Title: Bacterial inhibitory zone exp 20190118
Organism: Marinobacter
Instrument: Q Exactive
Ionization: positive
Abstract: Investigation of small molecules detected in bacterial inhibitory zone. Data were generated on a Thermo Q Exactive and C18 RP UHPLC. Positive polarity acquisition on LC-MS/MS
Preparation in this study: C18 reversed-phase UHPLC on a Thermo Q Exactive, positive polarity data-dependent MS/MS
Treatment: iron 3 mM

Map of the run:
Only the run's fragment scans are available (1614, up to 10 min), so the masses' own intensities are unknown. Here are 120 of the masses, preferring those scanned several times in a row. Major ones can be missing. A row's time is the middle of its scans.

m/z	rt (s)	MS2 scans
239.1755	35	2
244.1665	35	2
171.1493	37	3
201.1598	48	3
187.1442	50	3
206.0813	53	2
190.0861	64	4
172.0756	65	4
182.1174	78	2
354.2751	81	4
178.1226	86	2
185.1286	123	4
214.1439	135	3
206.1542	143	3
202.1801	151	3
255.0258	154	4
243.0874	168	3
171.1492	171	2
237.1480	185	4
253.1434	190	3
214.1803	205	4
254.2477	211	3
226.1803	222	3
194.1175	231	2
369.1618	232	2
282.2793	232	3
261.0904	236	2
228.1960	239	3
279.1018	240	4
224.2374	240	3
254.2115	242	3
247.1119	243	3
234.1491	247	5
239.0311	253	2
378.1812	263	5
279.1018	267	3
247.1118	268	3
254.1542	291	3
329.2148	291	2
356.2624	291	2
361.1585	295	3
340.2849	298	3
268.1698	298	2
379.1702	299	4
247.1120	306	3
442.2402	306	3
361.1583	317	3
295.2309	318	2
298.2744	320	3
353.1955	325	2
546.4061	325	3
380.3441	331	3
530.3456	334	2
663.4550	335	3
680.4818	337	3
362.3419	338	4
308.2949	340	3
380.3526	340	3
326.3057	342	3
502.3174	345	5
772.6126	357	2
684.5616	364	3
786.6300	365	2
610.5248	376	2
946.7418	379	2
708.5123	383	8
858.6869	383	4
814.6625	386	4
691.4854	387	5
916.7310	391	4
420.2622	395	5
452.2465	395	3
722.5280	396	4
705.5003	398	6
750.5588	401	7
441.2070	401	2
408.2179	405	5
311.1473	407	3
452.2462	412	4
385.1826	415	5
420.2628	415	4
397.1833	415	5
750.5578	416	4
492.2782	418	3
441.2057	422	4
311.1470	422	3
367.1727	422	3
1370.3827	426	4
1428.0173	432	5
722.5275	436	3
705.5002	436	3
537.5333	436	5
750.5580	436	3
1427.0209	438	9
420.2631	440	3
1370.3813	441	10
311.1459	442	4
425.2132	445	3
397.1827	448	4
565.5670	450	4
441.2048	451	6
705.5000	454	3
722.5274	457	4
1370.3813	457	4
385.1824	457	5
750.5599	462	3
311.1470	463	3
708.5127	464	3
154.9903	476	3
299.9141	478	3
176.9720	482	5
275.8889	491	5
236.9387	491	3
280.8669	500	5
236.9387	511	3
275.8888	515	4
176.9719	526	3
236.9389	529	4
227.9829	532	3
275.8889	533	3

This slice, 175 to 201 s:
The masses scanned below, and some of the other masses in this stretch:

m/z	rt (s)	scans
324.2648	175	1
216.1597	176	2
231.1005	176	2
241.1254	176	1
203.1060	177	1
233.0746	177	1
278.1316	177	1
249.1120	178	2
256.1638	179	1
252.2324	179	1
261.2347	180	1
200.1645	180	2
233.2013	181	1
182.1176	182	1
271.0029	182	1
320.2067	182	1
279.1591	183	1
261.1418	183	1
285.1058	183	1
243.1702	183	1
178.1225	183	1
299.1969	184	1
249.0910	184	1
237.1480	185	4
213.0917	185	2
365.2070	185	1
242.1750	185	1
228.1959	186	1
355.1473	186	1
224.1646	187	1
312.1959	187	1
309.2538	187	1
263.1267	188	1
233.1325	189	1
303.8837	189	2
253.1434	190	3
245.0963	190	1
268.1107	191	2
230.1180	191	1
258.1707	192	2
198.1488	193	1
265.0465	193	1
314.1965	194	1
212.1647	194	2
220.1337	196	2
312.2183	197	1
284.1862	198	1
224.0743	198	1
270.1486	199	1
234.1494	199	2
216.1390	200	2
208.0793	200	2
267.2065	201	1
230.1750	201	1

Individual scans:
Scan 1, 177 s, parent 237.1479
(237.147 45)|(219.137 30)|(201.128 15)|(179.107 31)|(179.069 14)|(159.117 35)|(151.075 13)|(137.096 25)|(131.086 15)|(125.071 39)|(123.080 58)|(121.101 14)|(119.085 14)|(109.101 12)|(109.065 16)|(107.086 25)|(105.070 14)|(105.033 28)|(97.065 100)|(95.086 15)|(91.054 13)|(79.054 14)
Ion formula C14H21O3+; adduct and structure open.
Peaks:
237.147 = C14H21O3+ (precursor)
219.137 = C14H19O2+ loss of H2O
201.128 = C14H17O+ loss of 2 H2O
179.107 = C11H15O2+ loss of C3H6O
159.117 = C12H15+ loss of C2H6O3
151.075 = C9H11O2+ loss of C5H10O
137.096 = C9H13O+ loss of C5H8O2
131.086 = C10H11+ loss of C4H10O3
121.101 = C9H13+ loss of C5H8O3
119.085 = C9H11+ loss of C5H10O3
109.101 = C8H13+ loss of C6H8O3
109.065 = C7H9O+ loss of C7H12O2
107.086 = C8H11+ loss of C6H10O3
105.070 = C8H9+ loss of C6H12O3
105.033 = C7H5O+ loss of C7H16O2
97.065 = C6H9O+ loss of C8H12O2
95.086 = C7H11+ loss of C7H10O3
91.054 = C7H7+ loss of C7H14O3
79.054 = C6H7+ loss of C8H14O3

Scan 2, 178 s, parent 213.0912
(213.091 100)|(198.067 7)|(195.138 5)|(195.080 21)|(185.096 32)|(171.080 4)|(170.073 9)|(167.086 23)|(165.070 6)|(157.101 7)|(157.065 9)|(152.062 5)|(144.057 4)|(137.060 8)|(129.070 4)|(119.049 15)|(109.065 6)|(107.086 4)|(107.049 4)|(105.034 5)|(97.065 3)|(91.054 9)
Ion formula C14H13O2+; adduct and structure open.
Peaks:
213.091 = C14H13O2+ (precursor)
198.067 = C13H10O2+•
195.080 = C14H11O+ loss of H2O
185.096 = C13H13O+ loss of CO
171.080 = C12H11O+ loss of C2H2O
170.073 = C12H10O+•
167.086 = C13H11+ loss of CH2O2
165.070 = C13H9+ loss of CH4O2
157.101 = C12H13+ loss of C2O2
157.065 = C11H9O+ loss of C3H4O
152.062 = C12H8+•
144.057 = C10H8O+•
137.060 = C8H9O2+ loss of C6H4
129.070 = C10H9+ loss of C4H4O2
119.049 = C8H7O+ loss of C6H6O
109.065 = C7H9O+ loss of C7H4O
107.049 = C7H7O+ loss of C7H6O
105.034 = C7H5O+ loss of C7H8O
97.065 = C6H9O+ loss of C8H4O
91.054 = C7H7+ loss of C7H6O2

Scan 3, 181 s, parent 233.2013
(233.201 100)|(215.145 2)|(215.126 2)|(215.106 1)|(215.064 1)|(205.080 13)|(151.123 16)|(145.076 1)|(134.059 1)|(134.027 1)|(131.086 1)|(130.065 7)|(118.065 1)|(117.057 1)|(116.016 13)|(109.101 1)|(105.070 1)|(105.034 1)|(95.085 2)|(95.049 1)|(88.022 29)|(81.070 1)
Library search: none. No confident formula. By mass alone: 151.123 C9H15N2+, 95.085 C7H11+.

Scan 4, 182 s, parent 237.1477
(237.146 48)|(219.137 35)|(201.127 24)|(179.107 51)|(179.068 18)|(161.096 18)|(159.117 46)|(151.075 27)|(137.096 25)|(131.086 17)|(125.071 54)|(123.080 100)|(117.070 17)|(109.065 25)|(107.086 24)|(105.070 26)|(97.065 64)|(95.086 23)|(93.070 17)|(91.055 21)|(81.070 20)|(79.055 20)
Ion formula C14H21O3+; adduct and structure open.
Peaks:
237.146 = C14H21O3+ (precursor)
219.137 = C14H19O2+ loss of H2O
201.127 = C14H17O+ loss of 2 H2O
179.107 = C11H15O2+ loss of C3H6O
161.096 = C11H13O+ loss of C3H8O2
159.117 = C12H15+ loss of C2H6O3
151.075 = C9H11O2+ loss of C5H10O
137.096 = C9H13O+ loss of C5H8O2
131.086 = C10H11+ loss of C4H10O3
117.070 = C9H9+ loss of C5H12O3
109.065 = C7H9O+ loss of C7H12O2
107.086 = C8H11+ loss of C6H10O3
105.070 = C8H9+ loss of C6H12O3
97.065 = C6H9O+ loss of C8H12O2
95.086 = C7H11+ loss of C7H10O3
93.070 = C7H9+ loss of C7H12O3
91.055 = C7H7+ loss of C7H14O3
81.070 = C6H9+ loss of C8H12O3
79.055 = C6H7+ loss of C8H14O3

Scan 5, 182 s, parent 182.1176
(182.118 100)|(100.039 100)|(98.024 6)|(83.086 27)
Ion formula C10H16NO2+; adduct and structure open.
Peaks:
182.118 = C10H16NO2+ (precursor)
100.039 = C4H6NO2+ loss of C6H10
98.024 = C4H4NO2+ loss of C6H12
83.086 = C6H11+ loss of C4H5NO2

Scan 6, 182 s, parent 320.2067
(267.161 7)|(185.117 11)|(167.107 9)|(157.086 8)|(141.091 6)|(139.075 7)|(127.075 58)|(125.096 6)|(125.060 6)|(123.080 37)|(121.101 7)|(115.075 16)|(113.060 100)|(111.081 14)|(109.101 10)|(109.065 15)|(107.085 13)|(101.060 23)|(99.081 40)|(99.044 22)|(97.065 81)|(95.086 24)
Ion formula C15H30NO6+; adduct and structure open.
Peaks:
185.117 = C10H17O3+ loss of C5H13NO3
167.107 = C10H15O2+
157.086 = C8H13O3+ loss of C7H17NO3
141.091 = C8H13O2+ loss of C7H17NO4
139.075 = C8H11O2+
127.075 = C7H11O2+ loss of C8H19NO4
125.096 = C8H13O+ loss of C7H17NO5
125.060 = C7H9O2+
121.101 = C9H13+
115.075 = C6H11O2+
113.060 = C6H9O2+
111.081 = C7H11O+
109.101 = C8H13+
109.065 = C7H9O+
107.085 = C8H11+
101.060 = C5H9O2+
99.081 = C6H11O+
99.044 = C5H7O2+
97.065 = C6H9O+
95.086 = C7H11+

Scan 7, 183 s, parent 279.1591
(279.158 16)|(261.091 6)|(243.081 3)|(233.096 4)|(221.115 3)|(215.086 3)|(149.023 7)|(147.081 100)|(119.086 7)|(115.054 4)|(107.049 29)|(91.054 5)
Ion formula C16H23O4+; adduct and structure open.
Peaks:
279.158 = C16H23O4+ (precursor)
149.023 = C8H5O3+ loss of C8H18O
147.081 = C10H11O+ loss of C6H12O3
119.086 = C9H11+ loss of C7H12O4
115.054 = C9H7+ loss of C7H16O4
107.049 = C7H7O+ loss of C9H16O3
91.054 = C7H7+ loss of C9H16O4

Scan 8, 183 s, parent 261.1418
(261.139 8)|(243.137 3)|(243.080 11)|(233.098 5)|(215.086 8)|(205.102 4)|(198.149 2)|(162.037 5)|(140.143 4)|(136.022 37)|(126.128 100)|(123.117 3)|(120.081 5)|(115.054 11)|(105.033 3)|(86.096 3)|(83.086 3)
Ion C15H21N2S+, likely [M+H]+ of C15H20N2S; structure open. Likely class: Benzothiazoles.
Peaks:
261.139 = C15H21N2S+ (precursor)
162.037 = C9H8NS+ loss of C6H13N
136.022 = C7H6NS+ loss of C8H15N
126.128 = C8H16N+ loss of C7H5NS
120.081 = C8H10N+ loss of C7H11NS
115.054 = C9H7+ loss of C6H14N2S

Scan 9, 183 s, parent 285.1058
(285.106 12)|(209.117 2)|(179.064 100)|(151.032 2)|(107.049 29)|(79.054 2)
Ion C16H17N2OS+, likely [M+H]+ of C16H16N2OS; structure open.
Peaks:
285.106 = C16H17N2OS+ (precursor)
179.064 = C9H11N2S+ loss of C7H6O
107.049 = C7H7O+ loss of C9H10N2S

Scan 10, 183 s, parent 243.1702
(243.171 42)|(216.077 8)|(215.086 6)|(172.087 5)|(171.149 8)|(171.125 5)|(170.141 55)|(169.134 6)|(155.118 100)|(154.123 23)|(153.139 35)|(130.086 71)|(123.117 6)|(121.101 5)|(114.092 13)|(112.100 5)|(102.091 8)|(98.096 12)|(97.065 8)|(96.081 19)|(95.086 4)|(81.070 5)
Ion formula C12H23N2O3+; adduct and structure open.
Peaks:
243.171 = C12H23N2O3+ (precursor)
171.149 = C9H19N2O+ loss of C3H4O2
169.134 = C9H17N2O+ loss of C3H6O2
155.118 = C8H15N2O+ loss of C4H8O2
154.123 = C9H16NO+ loss of C3H7NO2
153.139 = C9H17N2+ loss of C3H6O3
130.086 = C6H12NO2+ loss of C6H11NO
123.117 = C9H15+ loss of C3H8N2O3
121.101 = C9H13+ loss of C3H10N2O3
114.092 = C6H12NO+ loss of C6H11NO2
102.091 = C5H12NO+ loss of C7H11NO2
98.096 = C6H12N+ loss of C6H11NO3
97.065 = C6H9O+ loss of C6H14N2O2
96.081 = C6H10N+ loss of C6H13NO3
95.086 = C7H11+ loss of C5H12N2O3
81.070 = C6H9+ loss of C6H14N2O3

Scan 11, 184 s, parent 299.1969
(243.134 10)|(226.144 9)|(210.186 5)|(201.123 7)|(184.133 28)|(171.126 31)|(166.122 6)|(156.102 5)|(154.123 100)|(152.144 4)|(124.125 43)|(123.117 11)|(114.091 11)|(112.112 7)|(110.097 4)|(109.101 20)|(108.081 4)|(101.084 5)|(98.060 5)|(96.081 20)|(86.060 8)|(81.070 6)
Ion formula probably C15H27N2O4+.
Peaks:
243.134 = C11H19N2O4+ loss of C4H8
226.144 = C12H20NO3+ loss of C3H7NO
210.186 = C13H24NO+ loss of C2H3NO3
201.123 = C9H17N2O3+ loss of C6H10O
184.133 = C10H18NO2+ loss of C5H9NO2
166.122 = C10H16NO+ loss of C5H11NO3
156.102 = C8H14NO2+ loss of C7H13NO2
154.123 = C9H16NO+ loss of C6H11NO3
152.144 = C10H18N+ loss of C5H9NO4
123.117 = C9H15+ loss of C6H12N2O4
114.091 = C6H12NO+ loss of C9H15NO3
112.112 = C7H14N+ loss of C8H13NO4
110.097 = C7H12N+ loss of C8H15NO4
109.101 = C8H13+ loss of C7H14N2O4
108.081 = C7H10N+ loss of C8H17NO4
98.060 = C5H8NO+
96.081 = C6H10N+
86.060 = C4H8NO+
81.070 = C6H9+

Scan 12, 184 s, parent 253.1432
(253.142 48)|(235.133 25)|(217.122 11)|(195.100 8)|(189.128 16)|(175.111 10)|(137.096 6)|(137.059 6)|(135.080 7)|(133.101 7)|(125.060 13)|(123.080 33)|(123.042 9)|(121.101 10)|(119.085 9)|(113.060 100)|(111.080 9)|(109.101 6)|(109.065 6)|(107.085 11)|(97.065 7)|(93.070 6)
Ion formula C14H21O4+; adduct and structure open.
Peaks:
253.142 = C14H21O4+ (precursor)
235.133 = C14H19O3+ loss of H2O
217.122 = C14H17O2+ loss of 2 H2O
189.128 = C13H17O+ loss of CH2O2 + H2O
175.111 = C12H15O+ loss of C2H6O3
137.096 = C9H13O+ loss of C5H8O3
137.059 = C8H9O2+ loss of C6H12O2
135.080 = C9H11O+ loss of C5H10O3
133.101 = C10H13+ loss of C4H8O4
125.060 = C7H9O2+ loss of C7H12O2
121.101 = C9H13+ loss of C5H8O4
119.085 = C9H11+ loss of C5H10O4
113.060 = C6H9O2+ loss of C8H12O2
111.080 = C7H11O+ loss of C7H10O3
109.101 = C8H13+ loss of C6H8O4
109.065 = C7H9O+ loss of C7H12O3
107.085 = C8H11+ loss of C6H10O4
97.065 = C6H9O+ loss of C8H12O3
93.070 = C7H9+ loss of C7H12O4

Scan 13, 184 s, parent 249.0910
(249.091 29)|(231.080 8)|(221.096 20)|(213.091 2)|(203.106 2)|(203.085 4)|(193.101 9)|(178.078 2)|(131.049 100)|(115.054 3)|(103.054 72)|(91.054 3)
Ion formula C17H13O2+; adduct and structure open.
Peaks:
249.091 = C17H13O2+ (precursor)
231.080 = C17H11O+ loss of H2O
221.096 = C16H13O+ loss of CO
193.101 = C15H13+ loss of C2O2
131.049 = C9H7O+ loss of C8H6O
103.054 = C8H7+ loss of C9H6O2

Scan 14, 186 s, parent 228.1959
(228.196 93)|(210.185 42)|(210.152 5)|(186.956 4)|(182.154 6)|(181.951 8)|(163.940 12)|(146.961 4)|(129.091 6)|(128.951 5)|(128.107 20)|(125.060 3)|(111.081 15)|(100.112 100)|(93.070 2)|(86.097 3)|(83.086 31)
Ion C13H26NO2+, likely [M+H]+ of C13H25NO2; structure open.
Peaks:
228.196 = C13H26NO2+ (precursor)
210.185 = C13H24NO+ loss of H2O
182.154 = C11H20NO+ loss of C2H6O
129.091 = C7H13O2+ loss of C6H13N
128.107 = C7H14NO+ loss of C6H12O
111.081 = C7H11O+ loss of C6H15NO
100.112 = C6H14N+ loss of C7H12O2
83.086 = C6H11+ loss of C7H15NO2

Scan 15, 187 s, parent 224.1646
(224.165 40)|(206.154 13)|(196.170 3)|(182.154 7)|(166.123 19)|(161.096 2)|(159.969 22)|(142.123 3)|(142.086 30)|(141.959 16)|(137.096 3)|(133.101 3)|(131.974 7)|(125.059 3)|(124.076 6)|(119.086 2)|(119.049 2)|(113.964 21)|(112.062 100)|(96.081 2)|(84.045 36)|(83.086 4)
Ion formula C13H22NO2+; adduct and structure open. This ion alone may not settle the call.

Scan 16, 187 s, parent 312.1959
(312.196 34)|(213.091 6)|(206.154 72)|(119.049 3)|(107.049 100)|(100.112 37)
Ion C20H26NO2+, likely [M+H]+ of C20H25NO2; structure open.
Peaks:
312.196 = C20H26NO2+ (precursor)
213.091 = C14H13O2+ loss of C6H13N
206.154 = C13H20NO+ loss of C7H6O
107.049 = C7H7O+
100.112 = C6H14N+

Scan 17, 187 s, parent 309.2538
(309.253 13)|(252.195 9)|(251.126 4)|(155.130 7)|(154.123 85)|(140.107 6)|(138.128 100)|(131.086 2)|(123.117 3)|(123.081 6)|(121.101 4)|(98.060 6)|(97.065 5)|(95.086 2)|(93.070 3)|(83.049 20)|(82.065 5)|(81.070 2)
Ion C18H33N2O2+, likely [M+H]+ of C18H32N2O2; structure open.
Peaks:
309.253 = C18H33N2O2+ (precursor)
252.195 = C15H26NO2+ loss of C3H7N
154.123 = C9H16NO+ loss of C9H17NO
140.107 = C8H14NO+ loss of C10H19NO
138.128 = C9H16N+ loss of C9H17NO2
98.060 = C5H8NO+
97.065 = C6H9O+
83.049 = C5H7O+
82.065 = C5H8N+

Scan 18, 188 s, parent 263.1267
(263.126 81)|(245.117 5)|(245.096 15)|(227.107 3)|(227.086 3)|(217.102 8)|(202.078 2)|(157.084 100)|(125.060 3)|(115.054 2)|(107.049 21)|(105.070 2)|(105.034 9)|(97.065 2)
Ion formula probably C13H20NaO4+.
Peaks:
263.126 = C13H20NaO4+ (precursor)
157.084 = C6H14NaO3+ loss of C7H6O
107.049 = C7H7O+ loss of C6H13NaO3
105.034 = C7H5O+

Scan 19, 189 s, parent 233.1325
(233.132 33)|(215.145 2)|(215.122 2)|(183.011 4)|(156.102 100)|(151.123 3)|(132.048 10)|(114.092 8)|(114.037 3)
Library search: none. Tentative formulas, best first: C10H21N2O2S+ 0.43. By mass alone: 156.102 C8H14NO2+, 114.092 C6H12NO+.

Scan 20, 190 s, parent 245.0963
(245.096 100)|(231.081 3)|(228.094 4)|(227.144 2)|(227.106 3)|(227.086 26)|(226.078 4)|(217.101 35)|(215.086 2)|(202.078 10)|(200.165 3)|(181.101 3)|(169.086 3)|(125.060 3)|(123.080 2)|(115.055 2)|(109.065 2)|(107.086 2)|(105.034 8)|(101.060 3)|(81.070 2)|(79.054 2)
Ion formula C18H13O+; adduct and structure open.
Peaks:
245.096 = C18H13O+ (precursor)
231.081 = C17H11O+ loss of CH2
228.094 = C18H12+•
227.086 = C18H11+ loss of H2O
226.078 = C18H10+•
217.101 = C17H13+ loss of CO
215.086 = C17H11+ loss of CH2O
202.078 = C16H10+•
115.055 = C9H7+ loss of C9H6O
105.034 = C7H5O+ loss of C11H8
79.054 = C6H7+ loss of C12H6O

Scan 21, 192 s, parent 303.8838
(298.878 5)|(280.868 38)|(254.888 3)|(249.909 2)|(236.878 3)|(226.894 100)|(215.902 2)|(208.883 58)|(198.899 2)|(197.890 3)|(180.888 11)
Likely inorganic or metal-containing ion.

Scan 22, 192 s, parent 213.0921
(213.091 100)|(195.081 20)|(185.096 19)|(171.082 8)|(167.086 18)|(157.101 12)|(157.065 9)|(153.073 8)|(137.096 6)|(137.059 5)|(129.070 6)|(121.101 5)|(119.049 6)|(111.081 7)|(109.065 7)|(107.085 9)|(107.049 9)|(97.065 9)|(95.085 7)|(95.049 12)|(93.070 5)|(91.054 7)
Ion formula C14H13O2+; adduct and structure open.
Peaks:
213.091 = C14H13O2+ (precursor)
195.081 = C14H11O+ loss of H2O
185.096 = C13H13O+ loss of CO
167.086 = C13H11+ loss of CH2O2
157.101 = C12H13+ loss of C2O2
157.065 = C11H9O+ loss of C3H4O
137.059 = C8H9O2+ loss of C6H4
129.070 = C10H9+ loss of C4H4O2
119.049 = C8H7O+ loss of C6H6O
109.065 = C7H9O+ loss of C7H4O
107.049 = C7H7O+ loss of C7H6O
97.065 = C6H9O+ loss of C8H4O
95.049 = C6H7O+ loss of C8H6O
93.070 = C7H9+ loss of C7H4O2
91.054 = C7H7+ loss of C7H6O2

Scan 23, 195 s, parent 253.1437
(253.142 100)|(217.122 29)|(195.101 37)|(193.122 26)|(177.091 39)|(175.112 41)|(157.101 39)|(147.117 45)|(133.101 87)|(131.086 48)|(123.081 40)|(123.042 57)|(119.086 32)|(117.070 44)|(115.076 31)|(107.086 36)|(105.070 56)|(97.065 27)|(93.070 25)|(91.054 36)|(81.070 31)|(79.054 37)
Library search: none. No confident formula. Mass differences fit 2 H2O to 217.122, C2H4O2 to 193.122, C6H10O4 to 107.086. By mass alone: 147.117 C11H15+, 133.101 C10H13+, 131.086 C10H11+, 119.086 C9H11+, 117.070 C9H9+, 115.076 C6H11O2+, 107.086 C8H11+, 105.070 C8H9+, 97.065 C6H9O+, 93.070 C7H9+, 91.054 C7H7+, 81.070 C6H9+, 79.054 C6H7+.

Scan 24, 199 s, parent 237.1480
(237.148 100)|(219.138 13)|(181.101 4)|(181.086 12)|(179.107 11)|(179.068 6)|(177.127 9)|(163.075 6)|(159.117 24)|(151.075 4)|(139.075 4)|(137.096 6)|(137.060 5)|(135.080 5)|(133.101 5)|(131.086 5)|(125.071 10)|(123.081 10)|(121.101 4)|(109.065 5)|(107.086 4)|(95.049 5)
Ion C14H21O3+, likely [M+H]+ of C14H20O3; structure open.
Peaks:
237.148 = C14H21O3+ (precursor)
219.138 = C14H19O2+ loss of H2O
181.086 = C10H13O3+ loss of C4H8
179.107 = C11H15O2+ loss of C3H6O
177.127 = C12H17O+ loss of C2H4O2
163.075 = C10H11O2+ loss of C4H10O
159.117 = C12H15+ loss of C2H6O3
151.075 = C9H11O2+ loss of C5H10O
139.075 = C8H11O2+ loss of C6H10O
137.096 = C9H13O+ loss of C5H8O2
137.060 = C8H9O2+ loss of C6H12O
135.080 = C9H11O+ loss of C5H10O2
133.101 = C10H13+ loss of C4H8O3
131.086 = C10H11+ loss of C4H10O3
121.101 = C9H13+ loss of C5H8O3
109.065 = C7H9O+ loss of C7H12O2
107.086 = C8H11+ loss of C6H10O3
95.049 = C6H7O+ loss of C8H14O2

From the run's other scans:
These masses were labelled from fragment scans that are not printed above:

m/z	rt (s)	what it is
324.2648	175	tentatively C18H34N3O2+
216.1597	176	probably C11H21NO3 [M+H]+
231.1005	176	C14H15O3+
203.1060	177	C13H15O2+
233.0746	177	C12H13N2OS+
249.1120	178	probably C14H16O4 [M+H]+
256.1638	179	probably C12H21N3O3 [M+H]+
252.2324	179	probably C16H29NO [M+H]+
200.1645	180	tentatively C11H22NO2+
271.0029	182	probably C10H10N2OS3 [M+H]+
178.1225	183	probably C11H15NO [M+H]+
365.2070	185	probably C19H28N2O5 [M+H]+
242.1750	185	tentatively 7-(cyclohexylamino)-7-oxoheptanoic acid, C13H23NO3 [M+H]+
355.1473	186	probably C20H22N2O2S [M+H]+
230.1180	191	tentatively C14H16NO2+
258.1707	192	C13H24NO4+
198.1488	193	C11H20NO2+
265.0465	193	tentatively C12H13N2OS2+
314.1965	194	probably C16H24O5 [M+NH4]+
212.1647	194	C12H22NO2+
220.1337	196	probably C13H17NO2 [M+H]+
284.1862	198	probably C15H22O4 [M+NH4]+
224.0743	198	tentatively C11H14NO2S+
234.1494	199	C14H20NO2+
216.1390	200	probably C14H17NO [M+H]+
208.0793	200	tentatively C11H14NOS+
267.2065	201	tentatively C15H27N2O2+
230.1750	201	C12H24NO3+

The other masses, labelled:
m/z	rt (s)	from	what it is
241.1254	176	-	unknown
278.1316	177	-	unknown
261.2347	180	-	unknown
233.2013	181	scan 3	unknown
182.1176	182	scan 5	C10H16NO2+
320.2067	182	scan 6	C15H30NO6+
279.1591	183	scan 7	C16H23O4+
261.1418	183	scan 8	probably C15H20N2S [M+H]+
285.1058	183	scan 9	probably C16H16N2OS [M+H]+
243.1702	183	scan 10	C12H23N2O3+
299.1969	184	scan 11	tentatively C15H27N2O4+
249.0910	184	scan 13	C17H13O2+
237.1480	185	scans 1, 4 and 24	probably C14H20O3 [M+H]+
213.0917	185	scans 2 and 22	C14H13O2+
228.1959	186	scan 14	probably C13H25NO2 [M+H]+
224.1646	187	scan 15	probably C13H22NO2+
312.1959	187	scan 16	probably C20H25NO2 [M+H]+
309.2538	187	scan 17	probably C18H32N2O2 [M+H]+
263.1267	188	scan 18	tentatively C13H20NaO4+
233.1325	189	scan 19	unknown
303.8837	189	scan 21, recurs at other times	probably an inorganic or metal-containing ion (perhaps background, or a peak's tail)
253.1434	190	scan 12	C14H21O4+
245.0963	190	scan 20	C18H13O+
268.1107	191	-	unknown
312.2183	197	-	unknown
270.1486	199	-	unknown